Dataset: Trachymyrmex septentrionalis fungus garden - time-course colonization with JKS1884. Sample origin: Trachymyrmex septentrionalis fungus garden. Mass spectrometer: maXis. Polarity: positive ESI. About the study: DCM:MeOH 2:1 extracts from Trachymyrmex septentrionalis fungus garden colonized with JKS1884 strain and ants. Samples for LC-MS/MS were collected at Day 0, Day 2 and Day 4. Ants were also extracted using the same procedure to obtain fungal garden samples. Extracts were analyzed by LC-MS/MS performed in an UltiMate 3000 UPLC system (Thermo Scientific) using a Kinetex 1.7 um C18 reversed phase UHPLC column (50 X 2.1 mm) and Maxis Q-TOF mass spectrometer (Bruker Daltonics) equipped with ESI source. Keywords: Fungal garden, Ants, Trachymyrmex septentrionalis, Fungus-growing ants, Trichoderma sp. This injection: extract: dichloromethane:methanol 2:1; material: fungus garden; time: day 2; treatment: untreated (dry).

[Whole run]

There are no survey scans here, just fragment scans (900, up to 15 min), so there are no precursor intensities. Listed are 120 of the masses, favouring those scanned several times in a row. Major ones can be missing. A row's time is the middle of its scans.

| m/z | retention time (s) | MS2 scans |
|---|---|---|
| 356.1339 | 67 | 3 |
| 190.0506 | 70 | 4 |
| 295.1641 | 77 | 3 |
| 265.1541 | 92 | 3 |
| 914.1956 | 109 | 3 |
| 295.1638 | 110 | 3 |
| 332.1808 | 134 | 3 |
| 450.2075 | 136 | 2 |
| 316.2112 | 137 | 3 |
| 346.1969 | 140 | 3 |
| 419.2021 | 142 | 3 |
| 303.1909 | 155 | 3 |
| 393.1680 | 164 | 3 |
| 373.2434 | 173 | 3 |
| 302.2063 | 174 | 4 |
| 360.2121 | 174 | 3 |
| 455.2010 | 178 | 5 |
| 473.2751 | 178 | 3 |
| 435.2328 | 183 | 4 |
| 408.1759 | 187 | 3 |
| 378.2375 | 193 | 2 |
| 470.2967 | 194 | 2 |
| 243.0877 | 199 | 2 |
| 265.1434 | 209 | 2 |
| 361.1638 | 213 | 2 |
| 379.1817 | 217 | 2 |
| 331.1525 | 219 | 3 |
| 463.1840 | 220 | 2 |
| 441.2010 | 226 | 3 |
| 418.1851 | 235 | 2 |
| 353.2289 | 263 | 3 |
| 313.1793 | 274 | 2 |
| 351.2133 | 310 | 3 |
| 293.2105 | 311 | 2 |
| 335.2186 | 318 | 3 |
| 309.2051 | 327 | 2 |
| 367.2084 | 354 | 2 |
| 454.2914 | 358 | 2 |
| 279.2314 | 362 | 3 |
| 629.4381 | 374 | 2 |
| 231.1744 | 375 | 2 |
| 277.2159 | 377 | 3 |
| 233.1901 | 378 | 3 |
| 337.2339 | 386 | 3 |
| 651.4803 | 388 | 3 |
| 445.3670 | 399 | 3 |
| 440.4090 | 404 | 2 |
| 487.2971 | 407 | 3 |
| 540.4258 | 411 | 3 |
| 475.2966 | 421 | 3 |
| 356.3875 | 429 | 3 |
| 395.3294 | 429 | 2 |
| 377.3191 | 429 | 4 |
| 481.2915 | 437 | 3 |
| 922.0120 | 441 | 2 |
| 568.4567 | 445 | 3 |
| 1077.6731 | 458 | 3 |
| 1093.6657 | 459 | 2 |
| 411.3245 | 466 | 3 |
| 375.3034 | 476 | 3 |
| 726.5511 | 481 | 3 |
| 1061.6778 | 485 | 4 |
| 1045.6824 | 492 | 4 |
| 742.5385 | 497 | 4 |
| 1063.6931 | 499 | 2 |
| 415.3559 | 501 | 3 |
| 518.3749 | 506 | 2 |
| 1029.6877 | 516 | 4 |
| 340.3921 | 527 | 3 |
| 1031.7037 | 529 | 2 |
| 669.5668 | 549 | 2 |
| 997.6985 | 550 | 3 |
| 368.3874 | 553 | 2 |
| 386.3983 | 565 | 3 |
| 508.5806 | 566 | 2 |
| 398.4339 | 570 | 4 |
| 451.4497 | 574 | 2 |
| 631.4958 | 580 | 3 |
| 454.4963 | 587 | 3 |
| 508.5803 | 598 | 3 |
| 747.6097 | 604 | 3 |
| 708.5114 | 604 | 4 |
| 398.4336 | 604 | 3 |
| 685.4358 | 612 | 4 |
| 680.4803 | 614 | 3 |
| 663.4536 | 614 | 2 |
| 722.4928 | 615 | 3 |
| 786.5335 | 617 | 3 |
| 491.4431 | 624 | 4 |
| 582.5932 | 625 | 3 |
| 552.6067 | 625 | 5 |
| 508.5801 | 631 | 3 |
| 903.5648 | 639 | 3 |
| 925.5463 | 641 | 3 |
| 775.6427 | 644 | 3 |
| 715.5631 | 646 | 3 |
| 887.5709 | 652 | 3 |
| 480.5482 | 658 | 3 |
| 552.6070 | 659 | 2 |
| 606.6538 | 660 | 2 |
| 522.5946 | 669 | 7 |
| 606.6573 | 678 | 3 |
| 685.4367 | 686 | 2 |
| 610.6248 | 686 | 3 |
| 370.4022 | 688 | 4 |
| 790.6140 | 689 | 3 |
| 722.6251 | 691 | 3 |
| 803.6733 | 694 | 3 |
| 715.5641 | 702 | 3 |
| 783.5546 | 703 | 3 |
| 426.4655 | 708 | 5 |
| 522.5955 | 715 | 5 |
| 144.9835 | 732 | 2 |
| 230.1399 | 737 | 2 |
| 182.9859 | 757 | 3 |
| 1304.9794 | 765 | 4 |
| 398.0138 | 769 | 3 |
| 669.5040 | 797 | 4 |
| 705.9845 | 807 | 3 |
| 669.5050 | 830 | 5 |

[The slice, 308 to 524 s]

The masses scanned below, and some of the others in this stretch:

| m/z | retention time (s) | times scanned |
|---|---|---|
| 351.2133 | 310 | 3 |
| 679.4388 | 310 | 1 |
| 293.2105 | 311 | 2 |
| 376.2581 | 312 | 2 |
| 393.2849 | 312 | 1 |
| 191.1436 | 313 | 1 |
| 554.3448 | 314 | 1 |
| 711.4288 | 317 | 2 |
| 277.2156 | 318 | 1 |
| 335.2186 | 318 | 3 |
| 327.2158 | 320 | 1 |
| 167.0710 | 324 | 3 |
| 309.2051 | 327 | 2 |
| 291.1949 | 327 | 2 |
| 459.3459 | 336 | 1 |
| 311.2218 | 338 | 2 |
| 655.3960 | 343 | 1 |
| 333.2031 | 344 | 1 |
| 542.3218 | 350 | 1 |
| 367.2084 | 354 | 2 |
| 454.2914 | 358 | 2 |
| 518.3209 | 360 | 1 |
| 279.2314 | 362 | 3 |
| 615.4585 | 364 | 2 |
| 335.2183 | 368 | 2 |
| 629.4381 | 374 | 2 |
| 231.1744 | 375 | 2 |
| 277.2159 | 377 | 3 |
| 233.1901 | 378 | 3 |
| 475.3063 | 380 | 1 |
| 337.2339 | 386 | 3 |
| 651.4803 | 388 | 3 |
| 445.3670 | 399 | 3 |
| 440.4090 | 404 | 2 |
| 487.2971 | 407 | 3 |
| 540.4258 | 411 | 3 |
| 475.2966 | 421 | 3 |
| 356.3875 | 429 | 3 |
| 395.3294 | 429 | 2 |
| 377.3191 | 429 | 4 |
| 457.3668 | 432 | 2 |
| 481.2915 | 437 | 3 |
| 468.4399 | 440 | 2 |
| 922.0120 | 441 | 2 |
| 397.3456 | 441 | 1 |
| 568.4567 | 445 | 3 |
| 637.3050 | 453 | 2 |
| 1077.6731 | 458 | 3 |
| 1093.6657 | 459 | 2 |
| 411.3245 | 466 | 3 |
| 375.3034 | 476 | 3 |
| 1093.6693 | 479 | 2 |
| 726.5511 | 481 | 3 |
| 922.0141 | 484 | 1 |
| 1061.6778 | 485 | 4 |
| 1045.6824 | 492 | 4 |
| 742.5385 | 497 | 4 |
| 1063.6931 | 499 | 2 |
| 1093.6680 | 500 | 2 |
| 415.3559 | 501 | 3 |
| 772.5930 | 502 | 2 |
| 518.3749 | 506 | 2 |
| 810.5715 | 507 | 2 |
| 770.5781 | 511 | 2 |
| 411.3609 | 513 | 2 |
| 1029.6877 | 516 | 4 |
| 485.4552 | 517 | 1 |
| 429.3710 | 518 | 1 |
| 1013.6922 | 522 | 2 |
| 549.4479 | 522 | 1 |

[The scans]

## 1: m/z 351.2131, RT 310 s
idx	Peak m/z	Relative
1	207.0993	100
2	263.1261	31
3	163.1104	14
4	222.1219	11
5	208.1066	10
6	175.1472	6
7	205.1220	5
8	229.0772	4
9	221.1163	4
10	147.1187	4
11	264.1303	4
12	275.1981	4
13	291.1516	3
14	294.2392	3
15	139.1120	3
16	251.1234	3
Ion C18H32NaO5+, likely [M+Na]+ of C18H32O5; structure open. This scan alone may not settle the call.
Peak assignments: 263.1261 C13H20NaO4+ (C5H12O lost) | 221.1163 C11H18NaO3+ | 207.0993 C10H16NaO3+ | 205.1220 C11H18NaO2+ | 163.1104 C9H16NaO+ | 147.1187 C11H15+

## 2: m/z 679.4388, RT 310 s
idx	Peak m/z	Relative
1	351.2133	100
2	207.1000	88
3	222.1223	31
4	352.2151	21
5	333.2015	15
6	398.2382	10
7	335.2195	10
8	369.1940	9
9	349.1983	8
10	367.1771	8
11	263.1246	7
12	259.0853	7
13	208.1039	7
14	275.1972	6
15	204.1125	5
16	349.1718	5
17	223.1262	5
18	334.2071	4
Elutes with scan 1, and together they fit one molecule, C18H32O5, as [M+Na]+ there and [2M+Na]+ here. That would make the ion C36H64NaO10+.
Peak assignments: 369.1940 C19H29O7+ | 351.2133 C27H27+ | 335.2195 C18H32NaO4+ | 207.1000 C10H16NaO3+

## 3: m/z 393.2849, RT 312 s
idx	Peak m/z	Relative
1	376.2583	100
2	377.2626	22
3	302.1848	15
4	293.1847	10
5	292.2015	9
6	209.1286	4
Ion formula probably C21H37N4O3+. Another ion of the same compound would help confirm this.

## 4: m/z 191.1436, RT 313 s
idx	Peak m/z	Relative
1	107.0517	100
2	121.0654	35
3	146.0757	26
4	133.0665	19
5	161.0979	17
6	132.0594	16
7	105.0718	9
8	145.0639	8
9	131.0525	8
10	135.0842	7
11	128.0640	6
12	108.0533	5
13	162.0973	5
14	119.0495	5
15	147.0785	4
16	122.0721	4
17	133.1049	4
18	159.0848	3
Ion formula C13H19O+; adduct and structure open. This scan alone may not settle the call. Much of the strong signal is not assigned to this ion.

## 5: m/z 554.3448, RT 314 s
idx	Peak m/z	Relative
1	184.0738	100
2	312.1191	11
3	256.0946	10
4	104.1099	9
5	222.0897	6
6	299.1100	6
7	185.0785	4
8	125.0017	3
Ion C26H53NO9P+, likely [M+H]+ of C26H52NO9P; structure open. Likely class: Glycerophospholipids.
Ranked candidates for C26H52NO9P [M+H]+: CC(=O)OC(COCCCCCCCCCCCCCCCC(=O)O)COP(=O)([O-])OCC[N+](C)(C)C: 0.24 | CCCCCCCCC1OC1CCCCCCCC(=O)OCC(COP(=O)([O-])OCC[N+](C)(C)C)OO (in silico): 0.05 | none of these: 0.71
Peak assignments: 256.0946 C8H19NO6P+ | 222.0897 C8H17NO4P+ | 184.0738 C5H15NO4P+

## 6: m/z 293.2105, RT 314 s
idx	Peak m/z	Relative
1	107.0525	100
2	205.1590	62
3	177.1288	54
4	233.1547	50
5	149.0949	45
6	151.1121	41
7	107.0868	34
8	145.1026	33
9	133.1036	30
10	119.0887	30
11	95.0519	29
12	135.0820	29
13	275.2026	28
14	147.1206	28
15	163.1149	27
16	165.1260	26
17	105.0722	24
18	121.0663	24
Ion formula C18H29O3+; adduct and structure open.

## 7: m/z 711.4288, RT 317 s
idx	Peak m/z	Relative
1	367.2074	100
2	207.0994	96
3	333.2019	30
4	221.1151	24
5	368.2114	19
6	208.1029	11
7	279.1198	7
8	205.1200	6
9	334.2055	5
Ion formula probably C36H64NaO12+.
Peak assignments: 279.1198 C22H15+ | 221.1151 C11H18NaO3+ | 207.0994 C10H16NaO3+ | 205.1200 C11H18NaO2+

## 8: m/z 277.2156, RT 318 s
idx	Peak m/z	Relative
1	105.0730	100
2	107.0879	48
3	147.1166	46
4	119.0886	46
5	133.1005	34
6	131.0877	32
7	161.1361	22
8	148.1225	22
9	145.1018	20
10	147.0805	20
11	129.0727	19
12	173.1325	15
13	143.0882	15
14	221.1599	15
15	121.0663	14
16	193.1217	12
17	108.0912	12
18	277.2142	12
Ion formula C18H29O2+; adduct and structure open. This scan alone may not settle the call. Much of the strong signal is not assigned to this ion.

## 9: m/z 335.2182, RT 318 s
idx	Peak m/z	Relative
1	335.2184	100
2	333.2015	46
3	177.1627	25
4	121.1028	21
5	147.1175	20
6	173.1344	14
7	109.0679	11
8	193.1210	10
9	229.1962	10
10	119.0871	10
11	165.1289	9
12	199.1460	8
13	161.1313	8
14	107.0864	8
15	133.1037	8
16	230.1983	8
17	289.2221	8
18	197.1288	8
Small ions: 173.1344 C13H17+, 165.1289 C11H17O+, 121.1028 C9H13+, 119.0871 C9H11+, 107.0864 C8H11+. No confident formula. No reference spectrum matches.

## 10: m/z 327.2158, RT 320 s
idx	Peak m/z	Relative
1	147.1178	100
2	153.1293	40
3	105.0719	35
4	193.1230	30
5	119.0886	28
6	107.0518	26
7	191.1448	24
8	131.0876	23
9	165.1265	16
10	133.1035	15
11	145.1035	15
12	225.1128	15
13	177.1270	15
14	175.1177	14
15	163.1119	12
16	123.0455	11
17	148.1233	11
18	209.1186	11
Ion C18H31O5+, likely [M+H]+ of C18H30O5; structure open.

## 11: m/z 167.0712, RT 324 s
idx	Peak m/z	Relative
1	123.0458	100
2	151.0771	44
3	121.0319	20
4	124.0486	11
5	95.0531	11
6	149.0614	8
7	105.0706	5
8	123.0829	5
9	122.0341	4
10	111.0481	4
Ion formula probably C9H11O3+.
Peak assignments: 149.0614 C9H9O2+ (H2O lost) | 123.0458 C7H7O2+ (C2H4O lost) | 105.0706 C8H9+ (CH2O3 lost)

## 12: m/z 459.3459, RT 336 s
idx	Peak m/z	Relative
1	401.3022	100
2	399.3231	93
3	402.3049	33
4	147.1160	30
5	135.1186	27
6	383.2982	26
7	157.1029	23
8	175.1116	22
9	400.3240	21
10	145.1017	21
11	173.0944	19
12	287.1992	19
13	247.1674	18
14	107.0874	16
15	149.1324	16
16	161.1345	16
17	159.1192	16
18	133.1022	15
Ion formula probably C29H47O4+.

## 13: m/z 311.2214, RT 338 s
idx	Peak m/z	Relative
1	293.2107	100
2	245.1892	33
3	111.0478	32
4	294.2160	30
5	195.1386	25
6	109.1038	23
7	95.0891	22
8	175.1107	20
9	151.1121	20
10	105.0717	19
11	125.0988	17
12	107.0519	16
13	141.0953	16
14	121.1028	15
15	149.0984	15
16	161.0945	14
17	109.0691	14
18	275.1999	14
Ion C18H31O4+, likely [M+H]+ of C18H30O4; structure open. Much of the strong signal is not assigned to this ion.

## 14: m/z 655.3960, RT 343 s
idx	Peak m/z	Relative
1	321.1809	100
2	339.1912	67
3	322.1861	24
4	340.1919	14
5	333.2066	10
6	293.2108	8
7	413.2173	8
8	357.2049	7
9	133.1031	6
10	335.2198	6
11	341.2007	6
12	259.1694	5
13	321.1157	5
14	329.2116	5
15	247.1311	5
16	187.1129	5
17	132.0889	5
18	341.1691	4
Ion formula probably C40H56NaO6+. This spectrum alone may not be enough to confirm it.

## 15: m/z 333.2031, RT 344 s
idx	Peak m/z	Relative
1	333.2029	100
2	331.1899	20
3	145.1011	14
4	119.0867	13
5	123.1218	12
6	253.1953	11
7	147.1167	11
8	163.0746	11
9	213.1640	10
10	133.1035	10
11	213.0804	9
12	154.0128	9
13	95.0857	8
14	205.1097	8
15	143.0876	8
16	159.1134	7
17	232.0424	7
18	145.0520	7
Ion formula probably C18H30NaO4+. Another ion of the same compound would help confirm this.

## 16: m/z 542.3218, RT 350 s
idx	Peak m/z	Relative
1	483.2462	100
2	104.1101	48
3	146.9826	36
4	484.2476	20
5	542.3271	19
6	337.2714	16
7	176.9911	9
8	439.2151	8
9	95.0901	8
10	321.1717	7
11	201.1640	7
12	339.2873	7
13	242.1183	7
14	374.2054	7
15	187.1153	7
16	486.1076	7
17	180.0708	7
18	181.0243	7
Ion formula probably C26H50NNaO7P+. This scan alone may not settle the call.

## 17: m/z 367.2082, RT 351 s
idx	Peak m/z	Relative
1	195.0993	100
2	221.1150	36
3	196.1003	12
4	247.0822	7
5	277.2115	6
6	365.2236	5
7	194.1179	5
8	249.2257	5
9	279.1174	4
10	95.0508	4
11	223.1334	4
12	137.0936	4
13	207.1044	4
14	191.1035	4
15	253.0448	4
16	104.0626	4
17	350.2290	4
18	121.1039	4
Ion formula probably C18H32NaO6+.
Peak assignments: 223.1334 C13H19O3+ | 221.1150 C11H18NaO3+ | 195.0993 C9H16NaO3+ | 137.0936 C7H14NaO+

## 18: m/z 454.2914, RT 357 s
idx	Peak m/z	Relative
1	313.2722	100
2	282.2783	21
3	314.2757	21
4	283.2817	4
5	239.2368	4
Ion formula C21H45NO7P+; adduct and structure open. This scan alone may not settle the call.

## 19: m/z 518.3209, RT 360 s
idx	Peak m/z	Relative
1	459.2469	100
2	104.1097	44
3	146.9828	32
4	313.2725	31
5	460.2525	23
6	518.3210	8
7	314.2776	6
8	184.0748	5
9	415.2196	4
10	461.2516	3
Ion formula C24H50NNaO7P+; adduct and structure open. This scan alone may not settle the call.

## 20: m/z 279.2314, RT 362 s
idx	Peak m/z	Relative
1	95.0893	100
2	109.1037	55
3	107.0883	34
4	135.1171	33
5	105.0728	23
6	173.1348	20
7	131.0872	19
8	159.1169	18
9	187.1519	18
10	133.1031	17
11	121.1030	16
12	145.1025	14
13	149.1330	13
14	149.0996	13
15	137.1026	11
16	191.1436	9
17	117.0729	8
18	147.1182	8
Ion formula C18H31O2+; adduct and structure open. This scan alone may not settle the call. Much of the strong signal is not assigned to this ion.

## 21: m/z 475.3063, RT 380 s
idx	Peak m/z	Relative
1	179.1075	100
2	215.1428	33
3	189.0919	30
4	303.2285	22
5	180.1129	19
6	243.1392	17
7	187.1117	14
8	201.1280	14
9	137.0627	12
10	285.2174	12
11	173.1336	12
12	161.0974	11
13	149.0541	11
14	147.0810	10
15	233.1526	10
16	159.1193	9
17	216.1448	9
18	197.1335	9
Ion formula probably C28H43O6+.
Peak assignments: 243.1392 C16H19O2+ | 215.1428 C15H19O+ | 201.1280 C14H17O+ | 197.1335 C15H17+ | 189.0919 C12H13O2+ | 187.1117 C13H15O+ | 179.1075 C11H15O2+ | 173.1336 C13H17+ | 161.0974 C11H13O+ | 147.0810 C10H11O+

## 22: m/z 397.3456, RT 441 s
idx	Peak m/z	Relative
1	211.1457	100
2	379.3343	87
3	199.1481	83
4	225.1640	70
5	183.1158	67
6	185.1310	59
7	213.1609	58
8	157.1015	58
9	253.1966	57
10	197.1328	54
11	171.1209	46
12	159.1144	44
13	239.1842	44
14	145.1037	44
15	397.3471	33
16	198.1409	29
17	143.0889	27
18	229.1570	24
Small ions: 157.1015 C12H13+. No confident formula. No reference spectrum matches.

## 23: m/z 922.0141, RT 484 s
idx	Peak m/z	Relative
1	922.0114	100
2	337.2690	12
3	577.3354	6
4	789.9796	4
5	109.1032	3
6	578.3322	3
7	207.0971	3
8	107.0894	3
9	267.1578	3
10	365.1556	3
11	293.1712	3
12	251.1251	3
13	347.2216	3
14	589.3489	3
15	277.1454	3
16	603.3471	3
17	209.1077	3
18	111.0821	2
Losses from the precursor: C5H8O4 to 789.9796. Small ions: 111.0821 C7H11O+. No confident formula. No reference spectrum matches.

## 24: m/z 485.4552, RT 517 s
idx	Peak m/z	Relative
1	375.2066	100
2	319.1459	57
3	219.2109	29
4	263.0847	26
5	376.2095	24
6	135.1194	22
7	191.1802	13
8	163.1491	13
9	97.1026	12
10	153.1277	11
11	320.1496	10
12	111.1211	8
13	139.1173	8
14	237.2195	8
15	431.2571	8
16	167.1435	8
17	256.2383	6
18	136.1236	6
Ion C30H61O4+, likely [M+H]+ of C30H60O4; structure open. Much of the strong signal is not assigned to this ion.

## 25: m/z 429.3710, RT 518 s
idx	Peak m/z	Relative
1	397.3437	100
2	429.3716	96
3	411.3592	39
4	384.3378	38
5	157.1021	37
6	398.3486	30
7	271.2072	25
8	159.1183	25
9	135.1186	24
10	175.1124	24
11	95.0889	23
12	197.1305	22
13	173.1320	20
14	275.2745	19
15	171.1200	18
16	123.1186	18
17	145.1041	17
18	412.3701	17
Ion formula C29H49O2+; adduct and structure open. This scan alone may not settle the call.

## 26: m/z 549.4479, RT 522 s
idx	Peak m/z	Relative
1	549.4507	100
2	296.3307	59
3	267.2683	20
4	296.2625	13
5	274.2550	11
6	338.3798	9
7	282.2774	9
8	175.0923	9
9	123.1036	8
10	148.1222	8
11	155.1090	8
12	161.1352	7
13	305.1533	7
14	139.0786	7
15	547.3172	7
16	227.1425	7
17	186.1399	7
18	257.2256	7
Ion formula C32H62NaO5+; adduct and structure open. Another ion of the same compound would help confirm this.

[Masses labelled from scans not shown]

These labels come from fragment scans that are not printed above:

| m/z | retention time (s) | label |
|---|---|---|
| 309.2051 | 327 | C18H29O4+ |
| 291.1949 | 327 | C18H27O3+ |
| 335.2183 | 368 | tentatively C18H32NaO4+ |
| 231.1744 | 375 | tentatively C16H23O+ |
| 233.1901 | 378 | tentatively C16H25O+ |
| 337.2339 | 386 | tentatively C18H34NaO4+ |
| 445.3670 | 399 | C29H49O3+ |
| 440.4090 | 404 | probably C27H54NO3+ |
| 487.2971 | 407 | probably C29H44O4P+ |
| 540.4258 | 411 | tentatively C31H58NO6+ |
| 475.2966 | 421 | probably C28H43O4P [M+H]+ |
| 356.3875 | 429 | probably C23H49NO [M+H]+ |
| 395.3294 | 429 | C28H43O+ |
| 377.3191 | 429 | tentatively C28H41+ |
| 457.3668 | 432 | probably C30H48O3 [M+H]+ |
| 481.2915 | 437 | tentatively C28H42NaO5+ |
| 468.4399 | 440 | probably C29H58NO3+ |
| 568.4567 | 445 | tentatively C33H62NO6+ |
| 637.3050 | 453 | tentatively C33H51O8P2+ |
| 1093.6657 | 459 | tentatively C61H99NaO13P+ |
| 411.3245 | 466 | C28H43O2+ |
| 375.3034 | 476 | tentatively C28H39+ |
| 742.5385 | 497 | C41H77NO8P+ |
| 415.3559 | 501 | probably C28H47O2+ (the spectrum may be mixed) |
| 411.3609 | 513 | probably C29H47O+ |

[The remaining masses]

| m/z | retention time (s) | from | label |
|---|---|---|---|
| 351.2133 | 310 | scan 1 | probably C18H32O5 [M+Na]+ |
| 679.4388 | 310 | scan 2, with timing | probably [2M+Na]+ of the molecule that gives 351.2133 (C18H32O5) |
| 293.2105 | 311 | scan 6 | probably C18H29O3+ |
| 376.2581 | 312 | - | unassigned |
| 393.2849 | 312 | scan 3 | tentatively C21H37N4O3+ |
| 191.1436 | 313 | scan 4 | probably C13H19O+ (the spectrum may be mixed) |
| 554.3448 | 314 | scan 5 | probably C26H52NO9P [M+H]+ |
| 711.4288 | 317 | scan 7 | tentatively C36H64NaO12+ |
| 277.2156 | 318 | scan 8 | probably C18H29O2+ (the spectrum may be mixed) |
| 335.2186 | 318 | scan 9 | unassigned |
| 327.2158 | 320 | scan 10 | probably C18H30O5 [M+H]+ |
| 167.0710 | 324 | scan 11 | tentatively C9H11O3+ |
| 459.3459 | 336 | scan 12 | tentatively C29H47O4+ |
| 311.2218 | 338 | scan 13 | probably C18H30O4 [M+H]+ (the spectrum may be mixed) |
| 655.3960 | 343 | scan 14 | tentatively C40H56NaO6+ |
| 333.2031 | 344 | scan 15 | tentatively C18H30NaO4+ |
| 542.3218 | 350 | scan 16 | tentatively C26H50NNaO7P+ |
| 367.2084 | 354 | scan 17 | tentatively C18H32NaO6+ |
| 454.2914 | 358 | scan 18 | probably C21H45NO7P+ |
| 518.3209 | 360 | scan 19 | probably C24H50NNaO7P+ |
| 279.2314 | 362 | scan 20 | probably C18H31O2+ (the spectrum may be mixed) |
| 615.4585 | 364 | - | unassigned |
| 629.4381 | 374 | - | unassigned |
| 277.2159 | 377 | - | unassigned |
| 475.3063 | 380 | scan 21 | tentatively C28H43O6+ |
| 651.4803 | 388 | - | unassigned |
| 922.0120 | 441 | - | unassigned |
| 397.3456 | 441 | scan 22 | unassigned |
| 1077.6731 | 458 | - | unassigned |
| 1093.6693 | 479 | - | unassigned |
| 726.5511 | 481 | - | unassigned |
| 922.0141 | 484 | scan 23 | unassigned |
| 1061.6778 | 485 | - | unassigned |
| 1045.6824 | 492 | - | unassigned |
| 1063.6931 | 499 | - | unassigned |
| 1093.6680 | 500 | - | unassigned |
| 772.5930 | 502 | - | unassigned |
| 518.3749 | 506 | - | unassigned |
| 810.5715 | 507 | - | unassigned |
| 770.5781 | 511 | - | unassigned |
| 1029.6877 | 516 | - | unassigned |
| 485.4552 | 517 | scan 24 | probably C30H60O4 [M+H]+ (the spectrum may be mixed) |
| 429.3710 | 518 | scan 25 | probably C29H49O2+ |
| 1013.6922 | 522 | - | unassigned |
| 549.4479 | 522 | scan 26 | probably C32H62NaO5+ |

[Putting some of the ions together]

- At 310 s, 2 masses probably come from one molecule, C18H32O5: 351.2133 [M+Na]+ and 679.4388 [2M+Na]+.